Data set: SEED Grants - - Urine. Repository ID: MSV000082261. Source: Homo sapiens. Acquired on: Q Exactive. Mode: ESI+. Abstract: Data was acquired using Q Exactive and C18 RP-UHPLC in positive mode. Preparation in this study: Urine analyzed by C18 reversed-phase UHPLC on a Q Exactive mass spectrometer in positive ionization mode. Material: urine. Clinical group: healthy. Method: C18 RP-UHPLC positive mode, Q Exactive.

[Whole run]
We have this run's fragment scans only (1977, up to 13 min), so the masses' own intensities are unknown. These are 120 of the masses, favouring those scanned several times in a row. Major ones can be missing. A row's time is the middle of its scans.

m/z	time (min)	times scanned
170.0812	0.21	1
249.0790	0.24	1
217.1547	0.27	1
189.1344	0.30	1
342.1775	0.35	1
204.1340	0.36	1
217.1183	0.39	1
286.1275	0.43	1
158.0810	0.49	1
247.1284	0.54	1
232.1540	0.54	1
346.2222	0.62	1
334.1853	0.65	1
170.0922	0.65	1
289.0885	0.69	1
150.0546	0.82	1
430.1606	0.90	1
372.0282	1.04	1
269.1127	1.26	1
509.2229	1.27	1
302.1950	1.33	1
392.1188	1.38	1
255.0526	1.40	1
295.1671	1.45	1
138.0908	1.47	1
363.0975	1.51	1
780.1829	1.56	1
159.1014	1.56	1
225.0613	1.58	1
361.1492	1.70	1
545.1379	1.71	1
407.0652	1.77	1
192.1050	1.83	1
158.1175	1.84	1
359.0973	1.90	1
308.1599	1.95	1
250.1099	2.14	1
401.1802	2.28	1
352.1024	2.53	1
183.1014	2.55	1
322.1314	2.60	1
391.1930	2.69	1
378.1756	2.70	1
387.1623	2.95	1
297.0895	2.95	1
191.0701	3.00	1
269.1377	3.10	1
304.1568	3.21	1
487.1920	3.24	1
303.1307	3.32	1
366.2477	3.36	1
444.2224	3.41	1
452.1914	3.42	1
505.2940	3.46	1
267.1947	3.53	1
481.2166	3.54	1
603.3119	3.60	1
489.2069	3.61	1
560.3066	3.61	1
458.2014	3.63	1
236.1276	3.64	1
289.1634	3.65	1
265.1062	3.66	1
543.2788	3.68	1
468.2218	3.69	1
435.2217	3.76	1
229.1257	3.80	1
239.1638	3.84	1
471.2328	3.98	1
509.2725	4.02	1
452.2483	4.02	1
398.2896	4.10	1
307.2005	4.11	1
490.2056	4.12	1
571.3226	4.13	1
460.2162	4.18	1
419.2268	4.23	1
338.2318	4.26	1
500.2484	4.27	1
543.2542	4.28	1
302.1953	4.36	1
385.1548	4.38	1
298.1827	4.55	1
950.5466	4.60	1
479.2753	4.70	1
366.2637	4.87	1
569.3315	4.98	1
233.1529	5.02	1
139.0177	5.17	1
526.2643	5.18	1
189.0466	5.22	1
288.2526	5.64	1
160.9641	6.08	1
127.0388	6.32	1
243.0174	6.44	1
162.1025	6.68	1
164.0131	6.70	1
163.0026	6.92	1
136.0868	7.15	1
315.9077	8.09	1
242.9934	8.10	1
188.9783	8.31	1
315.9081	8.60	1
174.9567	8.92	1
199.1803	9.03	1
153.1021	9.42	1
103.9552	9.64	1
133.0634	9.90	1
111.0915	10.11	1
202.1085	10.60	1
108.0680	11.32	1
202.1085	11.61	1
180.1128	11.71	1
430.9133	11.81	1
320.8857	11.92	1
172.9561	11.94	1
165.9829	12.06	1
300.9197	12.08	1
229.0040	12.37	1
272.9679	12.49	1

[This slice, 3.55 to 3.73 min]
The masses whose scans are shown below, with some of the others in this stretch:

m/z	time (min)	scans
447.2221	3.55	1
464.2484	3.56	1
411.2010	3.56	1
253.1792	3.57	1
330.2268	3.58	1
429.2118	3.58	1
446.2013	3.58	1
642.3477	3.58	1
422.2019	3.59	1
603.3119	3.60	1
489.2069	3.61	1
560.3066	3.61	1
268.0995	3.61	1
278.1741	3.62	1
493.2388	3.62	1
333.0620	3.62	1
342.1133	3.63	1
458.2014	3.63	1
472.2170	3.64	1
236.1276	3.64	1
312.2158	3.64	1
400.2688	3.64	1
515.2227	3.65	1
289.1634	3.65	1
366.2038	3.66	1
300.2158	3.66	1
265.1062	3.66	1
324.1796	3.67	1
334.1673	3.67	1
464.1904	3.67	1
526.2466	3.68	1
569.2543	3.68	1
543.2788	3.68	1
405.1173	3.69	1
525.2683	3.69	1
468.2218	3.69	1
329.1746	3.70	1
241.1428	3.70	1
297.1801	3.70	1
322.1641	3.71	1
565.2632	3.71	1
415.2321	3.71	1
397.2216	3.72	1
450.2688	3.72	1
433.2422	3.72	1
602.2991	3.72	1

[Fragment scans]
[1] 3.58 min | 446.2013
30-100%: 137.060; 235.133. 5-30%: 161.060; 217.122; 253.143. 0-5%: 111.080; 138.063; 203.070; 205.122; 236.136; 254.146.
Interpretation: C20H32NO10+; most likely C20H28O10 as [M+NH4]+. No structure assigned. (p = 0.99).
Annotated peaks: m/z 137.060 C8H9O2+; m/z 161.060 C10H9O2+; m/z 217.122 C14H17O2+; m/z 235.133 C14H19O3+; m/z 253.143 C14H21O4+

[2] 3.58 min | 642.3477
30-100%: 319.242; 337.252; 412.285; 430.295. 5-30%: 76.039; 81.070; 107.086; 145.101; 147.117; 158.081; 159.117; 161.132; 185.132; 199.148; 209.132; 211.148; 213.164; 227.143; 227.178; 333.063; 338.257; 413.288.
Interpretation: [M+H]+ of C32H51NO12; a weak lead is CC(CCC(=O)NCC(=O)O)C1CCC2C3C(O)CC4CC(OC5OC(C(=O)O)C(O)C(O)C5O)CCC4(C)C3CC(O)C12C or something close to it. (p = 0.52).
Annotated peaks: m/z 76.039 C2H6NO2+; m/z 81.070 C6H9+; m/z 107.086 C8H11+; m/z 145.101 C11H13+; m/z 147.117 C11H15+; m/z 158.081 C7H12NO3+; m/z 159.117 C12H15+; m/z 161.132 C12H17+; m/z 185.132 C14H17+; m/z 199.148 C15H19+; m/z 209.132 C16H17+; m/z 211.148 C16H19+; m/z 213.164 C16H21+; m/z 227.143 C16H19O+; m/z 319.242 C24H31+; m/z 337.252 C24H33O+; m/z 412.285 C26H38NO3+; m/z 430.295 C26H40NO4+
Ranked candidates for C32H51NO12 [M+H]+: CC(CCC(=O)NCC(=O)O)C1CCC2C3C(O)CC4CC(OC5OC(C(=O)O)C(O)C(O)C5O)CCC4(C)C3CC(O)C12C: 0.19; CC(CCC(=O)NCC(=O)O)C1CCC2C3CCC4CC(OC5OC(C(=O)O)C(O)C(O)C5O)CC(O)C4(C)C3CC(O)C12C: 0.04; CC(CCC(=O)NCC(=O)O)C1CCC2C3C(O)CC4CC(O)CCC4(C)C3CC(OC3OC(C(=O)O)C(O)C(O)C3O)C12C (in silico): 0.03; other: 0.74

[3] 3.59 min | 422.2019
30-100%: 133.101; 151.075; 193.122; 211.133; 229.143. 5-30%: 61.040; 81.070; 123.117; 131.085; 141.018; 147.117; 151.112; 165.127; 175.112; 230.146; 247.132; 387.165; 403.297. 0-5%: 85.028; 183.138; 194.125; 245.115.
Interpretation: C18H32NO10+; most likely C18H28O10 as [M+NH4]+. No structure assigned. (p = 0.97).
Annotated peaks: m/z 81.070 C6H9+; m/z 85.028 C4H5O2+; m/z 123.117 C9H15+; m/z 131.085 C10H11+; m/z 133.101 C10H13+; m/z 141.018 C6H5O4+; m/z 147.117 C11H15+; m/z 151.075 C9H11O2+; m/z 151.112 C10H15O+; m/z 165.127 C11H17O+; m/z 175.112 C12H15O+; m/z 193.122 C12H17O2+; m/z 211.133 C12H19O3+; m/z 229.143 C12H21O4+; m/z 247.132 C15H19O3+; m/z 387.165 C18H27O9+ (loss of H2O + NH3)

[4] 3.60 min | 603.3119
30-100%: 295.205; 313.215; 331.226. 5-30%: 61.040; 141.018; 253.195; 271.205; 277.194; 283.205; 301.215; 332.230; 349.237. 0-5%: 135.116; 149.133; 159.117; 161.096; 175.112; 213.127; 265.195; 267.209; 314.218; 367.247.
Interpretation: Low-mass fragments fit 141.018 C6H5O4+. Formula candidates: C28H47N2O12+, score 0.46.

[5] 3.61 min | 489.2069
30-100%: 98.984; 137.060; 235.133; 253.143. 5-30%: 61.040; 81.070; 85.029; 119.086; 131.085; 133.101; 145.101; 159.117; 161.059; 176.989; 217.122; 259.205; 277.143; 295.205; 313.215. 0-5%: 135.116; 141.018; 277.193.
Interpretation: Low-mass fragments fit 159.117 C12H15+, 145.101 C11H13+, 133.101 C10H13+, 131.085 C10H11+, 119.086 C9H11+, 85.029 C4H5O2+, 81.070 C6H9+.

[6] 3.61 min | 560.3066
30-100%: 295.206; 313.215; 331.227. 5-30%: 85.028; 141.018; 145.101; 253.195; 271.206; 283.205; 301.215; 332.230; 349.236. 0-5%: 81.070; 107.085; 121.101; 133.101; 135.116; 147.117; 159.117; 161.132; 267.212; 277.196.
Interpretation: C27H46NO11+; most likely C27H42O11 as [M+NH4]+. No structure assigned. (p = 0.89).
Annotated peaks: m/z 81.070 C6H9+; m/z 85.028 C4H5O2+; m/z 107.085 C8H11+; m/z 135.116 C10H15+; m/z 141.018 C6H5O4+; m/z 145.101 C11H13+; m/z 159.117 C12H15+; m/z 161.132 C12H17+; m/z 253.195 C19H25+; m/z 271.206 C19H27O+; m/z 277.196 C21H25+; m/z 283.205 C20H27O+; m/z 295.206 C21H27O+; m/z 301.215 C20H29O2+; m/z 331.227 C21H31O3+; m/z 349.236 C21H33O4+
Ranked candidates for C27H42O11 [M+NH4]+: CC12CCC(OC3OC(C(=O)O)C(O)C(O)C3O)CC1CCC1C2C(O)CC2(C)C1CCC2(O)C(=O)CO: 0.12; Cortolone-3-glucuronide, CC12CC(OC3OC(C(=O)O)C(O)C(O)C3O)CCC1CCC1C2C(=O)CC2(C)C1CCC2(O)C(O)CO: 0.09; other: 0.79

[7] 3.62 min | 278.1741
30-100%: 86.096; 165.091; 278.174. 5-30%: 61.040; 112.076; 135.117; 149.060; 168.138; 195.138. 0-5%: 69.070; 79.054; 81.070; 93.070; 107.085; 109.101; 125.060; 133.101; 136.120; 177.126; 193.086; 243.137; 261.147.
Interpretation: Tentative composition C16H24NO3+. (p = 0.77).
Annotated peaks: m/z 69.070 C5H9+; m/z 86.096 C5H12N+; m/z 112.076 C6H10NO+; m/z 135.117 C10H15+; m/z 149.060 C9H9O2+; m/z 165.091 C10H13O2+; m/z 168.138 C10H18NO+; m/z 193.086 C11H13O3+ (loss of C5H11N); m/z 195.138 C12H19O2+ (loss of C4H5NO); m/z 278.174 precursor

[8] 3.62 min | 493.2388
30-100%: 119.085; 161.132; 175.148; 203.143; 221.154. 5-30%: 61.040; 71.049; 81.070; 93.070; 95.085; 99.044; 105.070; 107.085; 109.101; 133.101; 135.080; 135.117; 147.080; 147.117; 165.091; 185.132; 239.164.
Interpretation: Formula candidates: C21H37N2O11+, score 0.65. If C21H37N2O11+: assigned ions: 239.164 C14H23O3+, 221.154 C14H21O2+, 203.143 C14H19O+, 185.132 C14H17+, 175.148 C13H19+, 165.091 C10H13O2+, 161.132 C12H17+, 147.117 C11H15+, 147.080 C10H11O+, 135.117 C10H15+, 135.080 C9H11O+, 133.101 C10H13+, 119.085 C9H11+, 109.101 C8H13+, 107.085 C8H11+, 105.070 C8H9+, 99.044 C5H7O2+, 95.085 C7H11+, 93.070 C7H9+, 81.070 C6H9+, 71.049 C4H7O+.

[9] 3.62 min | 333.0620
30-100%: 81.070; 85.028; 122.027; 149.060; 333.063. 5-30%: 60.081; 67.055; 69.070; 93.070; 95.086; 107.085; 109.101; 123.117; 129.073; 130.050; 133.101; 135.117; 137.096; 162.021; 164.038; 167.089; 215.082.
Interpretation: [M+Na]+ of C12H14N4O4S; best candidate, uncertain: Sulfadimethoxine, COc1cc(NS(=O)(=O)c2ccc(N)cc2)nc(OC)n1. This ion alone may not settle the call. (p = 0.53).
Annotated peaks: m/z 60.081 C3H10N+; m/z 67.055 C5H7+; m/z 69.070 C5H9+; m/z 81.070 C6H9+; m/z 85.028 C4H5O2+; m/z 93.070 C7H9+; m/z 95.086 C7H11+; m/z 107.085 C8H11+; m/z 109.101 C8H13+; m/z 122.027 C3H8NO2S+; m/z 130.050 C5H8NO3+; m/z 133.101 C10H13+; m/z 137.096 C9H13O+; m/z 149.060 C9H9O2+; m/z 162.021 C5H8NO3S+; m/z 164.038 C5H10NO3S+; m/z 333.063 precursor

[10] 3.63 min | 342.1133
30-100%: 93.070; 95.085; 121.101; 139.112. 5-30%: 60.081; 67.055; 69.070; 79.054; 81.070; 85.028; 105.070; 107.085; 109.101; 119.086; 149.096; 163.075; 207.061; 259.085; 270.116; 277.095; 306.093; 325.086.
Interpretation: Formula candidates: C19H17FNO4+, score 0.53. If C19H17FNO4+: assigned ions: 325.086 C19H14FO4+, 306.093 C19H13FNO2+, 207.061 C15H8F+, 163.075 C10H11O2+, 149.096 C10H13O+, 121.101 C9H13+, 119.086 C9H11+, 107.085 C8H11+, 105.070 C8H9+, 95.085 C7H11+, 93.070 C7H9+, 85.028 C4H5O2+, 81.070 C6H9+, 69.070 C5H9+, 67.055 C5H7+, 60.081 C3H10N+.

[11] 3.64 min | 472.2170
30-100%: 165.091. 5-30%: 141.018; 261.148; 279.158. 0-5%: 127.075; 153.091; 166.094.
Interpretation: [M+NH4]+ of C22H30O10; probably alpha-CEHC glucuronide, Cc1c(C)c2c(c(C)c1OC1OC(C(=O)O)C(O)C(O)C1O)CCC(C)(CCC(=O)O)O2 or a near isomer. (p = 0.86).
Annotated peaks: m/z 141.018 C6H5O4+; m/z 165.091 C10H13O2+; m/z 261.148 C16H21O3+; m/z 279.158 C16H23O4+
Ranked candidates for C22H30O10 [M+NH4]+: alpha-CEHC glucuronide, Cc1c(C)c2c(c(C)c1OC1OC(C(=O)O)C(O)C(O)C1O)CCC(C)(CCC(=O)O)O2: 0.36; other: 0.64

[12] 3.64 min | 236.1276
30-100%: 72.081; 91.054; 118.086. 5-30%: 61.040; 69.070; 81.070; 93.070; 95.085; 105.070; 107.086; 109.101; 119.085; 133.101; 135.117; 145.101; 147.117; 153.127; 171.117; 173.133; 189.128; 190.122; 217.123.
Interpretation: [M+H]+ of C13H17NO3; best candidate, uncertain: phenylacetylvaline, CC(C)C(NC(=O)Cc1ccccc1)C(=O)O. (p = 0.67).
Annotated peaks: m/z 69.070 C5H9+; m/z 72.081 C4H10N+; m/z 81.070 C6H9+; m/z 91.054 C7H7+; m/z 93.070 C7H9+; m/z 95.085 C7H11+; m/z 105.070 C8H9+; m/z 107.086 C8H11+; m/z 109.101 C8H13+; m/z 118.086 C5H12NO2+; m/z 119.085 C9H11+; m/z 133.101 C10H13+; m/z 135.117 C10H15+; m/z 145.101 C11H13+ (loss of C2H5NO3); m/z 147.117 C11H15+ (loss of C2H3NO3); m/z 153.127 C10H17O+ (loss of C3HNO2); m/z 190.122 C12H16NO+ (loss of CH2O2)
Ranked candidates for C13H17NO3 [M+H]+: phenylacetylvaline, CC(C)C(NC(=O)Cc1ccccc1)C(=O)O: 0.67; other: 0.33

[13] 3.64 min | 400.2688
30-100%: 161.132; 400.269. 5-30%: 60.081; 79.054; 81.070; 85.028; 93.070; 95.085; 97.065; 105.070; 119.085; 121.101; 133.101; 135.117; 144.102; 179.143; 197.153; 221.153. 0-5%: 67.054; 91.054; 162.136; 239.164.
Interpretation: A weak lead: CAR 14:2;O2, C21H37NO6, [M+H]+. (p = 0.59).
Annotated peaks: m/z 60.081 C3H10N+; m/z 67.054 C5H7+; m/z 79.054 C6H7+; m/z 81.070 C6H9+; m/z 85.028 C4H5O2+; m/z 91.054 C7H7+; m/z 93.070 C7H9+; m/z 95.085 C7H11+; m/z 97.065 C6H9O+; m/z 105.070 C8H9+; m/z 119.085 C9H11+; m/z 121.101 C9H13+; m/z 133.101 C10H13+; m/z 135.117 C10H15+; m/z 144.102 C7H14NO2+; m/z 161.132 C12H17+; m/z 179.143 C12H19O+; m/z 197.153 C12H21O2+; m/z 221.153 C14H21O2+; m/z 239.164 C14H23O3+; m/z 400.269 precursor

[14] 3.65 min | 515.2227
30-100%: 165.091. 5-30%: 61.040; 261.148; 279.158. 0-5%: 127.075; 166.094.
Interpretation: Formula candidates: C23H35N2O11+, score 0.61. If C23H35N2O11+: peaks explained: 279.158 C16H23O4+, 261.148 C16H21O3+, 165.091 C10H13O2+.

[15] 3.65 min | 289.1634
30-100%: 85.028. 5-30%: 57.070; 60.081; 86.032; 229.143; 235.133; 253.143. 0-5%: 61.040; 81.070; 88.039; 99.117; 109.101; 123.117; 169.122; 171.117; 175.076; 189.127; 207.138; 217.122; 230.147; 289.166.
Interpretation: Precursor loses 3 H2O to 235.133, C2H4O2 to 229.143. Low-mass fragments fit 85.028 C4H5O2+, 60.081 C3H10N+, 57.070 C4H9+. Formula candidates: C14H25O6+, score 0.33.

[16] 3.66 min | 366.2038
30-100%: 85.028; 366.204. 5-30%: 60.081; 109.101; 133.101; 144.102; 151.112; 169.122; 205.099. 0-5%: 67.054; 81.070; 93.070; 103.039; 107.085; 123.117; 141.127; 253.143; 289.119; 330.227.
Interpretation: Low-mass fragments fit 169.122 C10H17O2+, 151.112 C10H15O+, 144.102 C7H14NO2+, 133.101 C10H13+, 109.101 C8H13+, 85.028 C4H5O2+, 60.081 C3H10N+. Formula candidates: C16H33NO6P+, score 0.09.

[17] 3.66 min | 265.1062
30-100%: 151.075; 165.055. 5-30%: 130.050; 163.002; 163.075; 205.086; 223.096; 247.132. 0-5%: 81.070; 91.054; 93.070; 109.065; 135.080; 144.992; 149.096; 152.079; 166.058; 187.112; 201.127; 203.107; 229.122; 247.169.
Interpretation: Composition C14H17O5+; not identified further. This scan alone may not settle the call. (p = 0.94).
Annotated peaks: m/z 151.075 C9H11O2+; m/z 163.075 C10H11O2+; m/z 165.055 C9H9O3+; m/z 205.086 C12H13O3+ (loss of C2H4O2); m/z 223.096 C12H15O4+ (loss of C2H2O)

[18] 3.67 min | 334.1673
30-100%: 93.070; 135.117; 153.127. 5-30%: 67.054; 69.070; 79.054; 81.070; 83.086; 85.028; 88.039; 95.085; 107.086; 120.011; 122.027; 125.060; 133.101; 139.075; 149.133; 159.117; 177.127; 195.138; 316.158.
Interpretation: Tentative composition C15H28NO5S+. (p = 0.63).
Annotated peaks: m/z 67.054 C5H7+; m/z 69.070 C5H9+; m/z 79.054 C6H7+; m/z 81.070 C6H9+; m/z 83.086 C6H11+; m/z 85.028 C4H5O2+; m/z 88.039 C3H6NO2+; m/z 93.070 C7H9+; m/z 95.085 C7H11+; m/z 107.086 C8H11+; m/z 120.011 C3H6NO2S+; m/z 122.027 C3H8NO2S+; m/z 125.060 C7H9O2+; m/z 133.101 C10H13+; m/z 135.117 C10H15+; m/z 139.075 C8H11O2+; m/z 149.133 C11H17+; m/z 153.127 C10H17O+; m/z 159.117 C12H15+; m/z 177.127 C12H17O+; m/z 195.138 C12H19O2+; m/z 316.158 C15H26NO4S+ (loss of H2O)

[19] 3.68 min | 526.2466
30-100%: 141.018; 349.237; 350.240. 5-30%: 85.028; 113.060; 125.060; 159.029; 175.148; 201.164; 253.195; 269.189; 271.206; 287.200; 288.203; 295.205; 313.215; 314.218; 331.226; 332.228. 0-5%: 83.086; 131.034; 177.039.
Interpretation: C22H40NO13+; most likely C22H36O13 as [M+NH4]+. No structure assigned. This scan alone may not settle the call. (p = 0.70).
Annotated peaks: m/z 83.086 C6H11+; m/z 85.028 C4H5O2+; m/z 113.060 C6H9O2+; m/z 125.060 C7H9O2+; m/z 131.034 C5H7O4+; m/z 141.018 C6H5O4+; m/z 159.029 C6H7O5+; m/z 175.148 C13H19+; m/z 201.164 C15H21+; m/z 253.195 C19H25+; m/z 269.189 C19H25O+; m/z 271.206 C19H27O+; m/z 287.200 C19H27O2+; m/z 295.205 C21H27O+; m/z 313.215 C21H29O2+; m/z 331.226 C21H31O3+; m/z 349.237 C21H33O4+

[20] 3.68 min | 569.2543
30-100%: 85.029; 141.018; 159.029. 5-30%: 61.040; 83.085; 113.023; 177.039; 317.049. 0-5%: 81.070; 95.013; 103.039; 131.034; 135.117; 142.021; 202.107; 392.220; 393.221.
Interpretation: Low-mass fragments fit 159.029 C6H7O5+, 141.018 C6H5O4+, 113.023 C5H5O3+, 85.029 C4H5O2+, 83.085 C6H11+.

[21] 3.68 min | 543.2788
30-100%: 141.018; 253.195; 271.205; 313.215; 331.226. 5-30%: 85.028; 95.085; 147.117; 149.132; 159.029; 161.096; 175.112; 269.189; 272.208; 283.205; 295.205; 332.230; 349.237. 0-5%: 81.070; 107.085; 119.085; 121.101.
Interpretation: Appears at about the same time as scan 6, and the two masses fit one molecule, C27H42O11, as [M+NH4]+ there and [M+H]+ here. The ion is then C27H43O11+.
Annotated peaks: m/z 81.070 C6H9+; m/z 85.028 C4H5O2+; m/z 95.085 C7H11+; m/z 107.085 C8H11+; m/z 119.085 C9H11+; m/z 121.101 C9H13+; m/z 141.018 C6H5O4+; m/z 147.117 C11H15+; m/z 149.132 C11H17+; m/z 159.029 C6H7O5+; m/z 161.096 C11H13O+; m/z 175.112 C12H15O+; m/z 253.195 C19H25+; m/z 269.189 C19H25O+; m/z 271.205 C19H27O+; m/z 283.205 C20H27O+; m/z 295.205 C21H27O+; m/z 313.215 C21H29O2+; m/z 331.226 C21H31O3+; m/z 349.237 C21H33O4+
Ranked candidates for C27H42O11 [M+H]+: CC12CCC(OC3OC(C(=O)O)C(O)C(O)C3O)CC1CCC1C2C(=O)CC2(C)C1CCC2(O)C(O)CO: 0.16; Cortolone-3-glucuronide, CC12CC(OC3OC(C(=O)O)C(O)C(O)C3O)CCC1CCC1C2C(=O)CC2(C)C1CCC2(O)C(O)CO: 0.07; CC12CCC(O)CC1CCC1C2C(O)CC2(C)C1CCC2(O)C(=O)COC1OC(C(=O)O)C(O)C(O)C1O: 0.04; other: 0.73

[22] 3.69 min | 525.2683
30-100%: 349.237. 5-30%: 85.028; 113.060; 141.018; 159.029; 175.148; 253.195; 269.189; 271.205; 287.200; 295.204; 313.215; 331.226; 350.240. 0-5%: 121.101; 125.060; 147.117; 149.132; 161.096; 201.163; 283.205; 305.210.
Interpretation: Elutes with scan 6, and the two masses fit one molecule, C27H42O11, as [M+NH4]+ there and [M+H-H2O]+ here. From this scan alone: [M+H]+ of C27H40O10; a weak lead is CC12CC(=O)C3C(CCC4CC(O)CCC43C)C1CCC2C(=O)COC1OC(C(=O)O)C(O)C(O)C1O or something close to it. (p = 0.51).
Annotated peaks: m/z 85.028 C4H5O2+; m/z 113.060 C6H9O2+; m/z 125.060 C7H9O2+; m/z 141.018 C6H5O4+; m/z 149.132 C11H17+; m/z 159.029 C6H7O5+; m/z 161.096 C11H13O+; m/z 175.148 C13H19+; m/z 201.163 C15H21+; m/z 253.195 C19H25+; m/z 269.189 C19H25O+; m/z 271.205 C19H27O+; m/z 287.200 C19H27O2+; m/z 313.215 C21H29O2+; m/z 331.226 C21H31O3+; m/z 349.237 C21H33O4+
Ranked candidates for C27H40O10 [M+H]+: CC12CC(=O)C3C(CCC4CC(O)CCC43C)C1CCC2C(=O)COC1OC(C(=O)O)C(O)C(O)C1O: 0.28; other: 0.72

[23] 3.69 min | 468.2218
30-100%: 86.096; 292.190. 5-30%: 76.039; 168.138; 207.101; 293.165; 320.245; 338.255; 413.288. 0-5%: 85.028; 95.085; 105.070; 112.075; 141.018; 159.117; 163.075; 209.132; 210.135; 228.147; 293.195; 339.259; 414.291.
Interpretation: Tentative composition C23H34NO9+. This scan alone may not settle the call. (p = 0.69).
Annotated peaks: m/z 76.039 C2H6NO2+; m/z 86.096 C5H12N+; m/z 159.117 C12H15+; m/z 168.138 C10H18NO+; m/z 207.101 C12H15O3+; m/z 292.190 C17H26NO3+
Ranked candidates for C23H33NO9 [M+H]+: COc1cc(CCCCC(=O)N2CCCCC2)ccc1OC1OC(C(=O)O)C(O)C(O)C1O (in silico): 0.11; other: 0.89

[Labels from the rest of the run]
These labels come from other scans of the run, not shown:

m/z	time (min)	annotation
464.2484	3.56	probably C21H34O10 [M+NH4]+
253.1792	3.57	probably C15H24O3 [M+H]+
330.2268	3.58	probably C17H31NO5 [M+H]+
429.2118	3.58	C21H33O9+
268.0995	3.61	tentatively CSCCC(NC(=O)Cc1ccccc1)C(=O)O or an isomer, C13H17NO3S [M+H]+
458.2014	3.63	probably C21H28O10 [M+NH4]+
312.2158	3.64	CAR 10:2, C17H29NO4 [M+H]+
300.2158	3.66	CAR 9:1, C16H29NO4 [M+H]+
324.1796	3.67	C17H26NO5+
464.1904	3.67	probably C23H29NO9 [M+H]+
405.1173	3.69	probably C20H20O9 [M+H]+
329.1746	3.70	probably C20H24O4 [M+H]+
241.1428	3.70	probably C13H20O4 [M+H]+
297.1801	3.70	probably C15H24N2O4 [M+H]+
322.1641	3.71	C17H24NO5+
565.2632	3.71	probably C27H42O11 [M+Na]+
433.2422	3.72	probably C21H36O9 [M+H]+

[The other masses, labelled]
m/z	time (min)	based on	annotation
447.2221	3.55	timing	probably [M+H]+ of the molecule that gives 464.2484 (C21H34O10)
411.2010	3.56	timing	probably [M+H-2H2O]+ of the molecule that gives 464.2484 (C21H34O10)
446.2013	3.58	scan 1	probably C20H28O10 [M+NH4]+
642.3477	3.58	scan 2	tentatively CC(CCC(=O)NCC(=O)O)C1CCC2C3C(O)CC4CC(OC5OC(C(=O)O)C(O)C(O)C5O)CCC4(C)C3CC(O)C12C or an isomer, C32H51NO12 [M+H]+
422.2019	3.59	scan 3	probably C18H28O10 [M+NH4]+
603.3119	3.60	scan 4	unknown
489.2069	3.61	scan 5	unknown
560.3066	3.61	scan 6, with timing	probably [M+NH4]+ of the molecule that gives 543.2788 (C27H42O11)
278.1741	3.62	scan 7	tentatively C16H24NO3+
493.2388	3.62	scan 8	unknown
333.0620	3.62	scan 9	tentatively Sulfadimethoxine, C12H14N4O4S [M+Na]+, often an added standard
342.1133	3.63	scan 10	unknown
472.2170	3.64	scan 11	likely alpha-CEHC glucuronide or an isomer, C22H30O10 [M+NH4]+
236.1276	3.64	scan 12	tentatively phenylacetylvaline, C13H17NO3 [M+H]+
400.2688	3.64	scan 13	tentatively CAR 14:2;O2, C21H37NO6 [M+H]+
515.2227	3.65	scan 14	unknown
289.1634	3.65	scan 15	unknown
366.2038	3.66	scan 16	unknown
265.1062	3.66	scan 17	probably C14H17O5+
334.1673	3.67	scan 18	tentatively C15H28NO5S+
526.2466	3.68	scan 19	probably C22H36O13 [M+NH4]+
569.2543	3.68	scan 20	unknown
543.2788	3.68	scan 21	probably C27H42O11 [M+H]+
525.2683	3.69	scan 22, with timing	tentatively CC12CC(=O)C3C(CCC4CC(O)CCC43C)C1CCC2C(=O)COC1OC(C(=O)O)C(O)C(O)C1O or an isomer, C27H40O10 [M+H]+, though it may just be [M+H-H2O]+ of the molecule that gives 543.2788 (C27H42O11)
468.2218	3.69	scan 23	tentatively C23H34NO9+
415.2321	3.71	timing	probably [M+H-H2O]+ of the molecule that gives 433.2422 (C21H36O9)
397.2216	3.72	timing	probably [M+H-2H2O]+ of the molecule that gives 433.2422 (C21H36O9)
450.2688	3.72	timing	probably [M+NH4]+ of the molecule that gives 433.2422 (C21H36O9)
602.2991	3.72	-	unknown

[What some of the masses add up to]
- At 3.56 min, 3 masses probably come from one molecule, C21H34O10: 464.2484 [M+NH4]+, 447.2221 [M+H]+ and 411.2010 [M+H-2H2O]+.
- At 3.68 min, 2 masses probably come from one molecule, C27H42O11: 543.2788 [M+H]+ and 560.3066 [M+NH4]+.
- At 3.72 min, 4 masses probably come from one molecule, C21H36O9: 433.2422 [M+H]+, 450.2688 [M+NH4]+, 415.2321 [M+H-H2O]+ and 397.2216 [M+H-2H2O]+.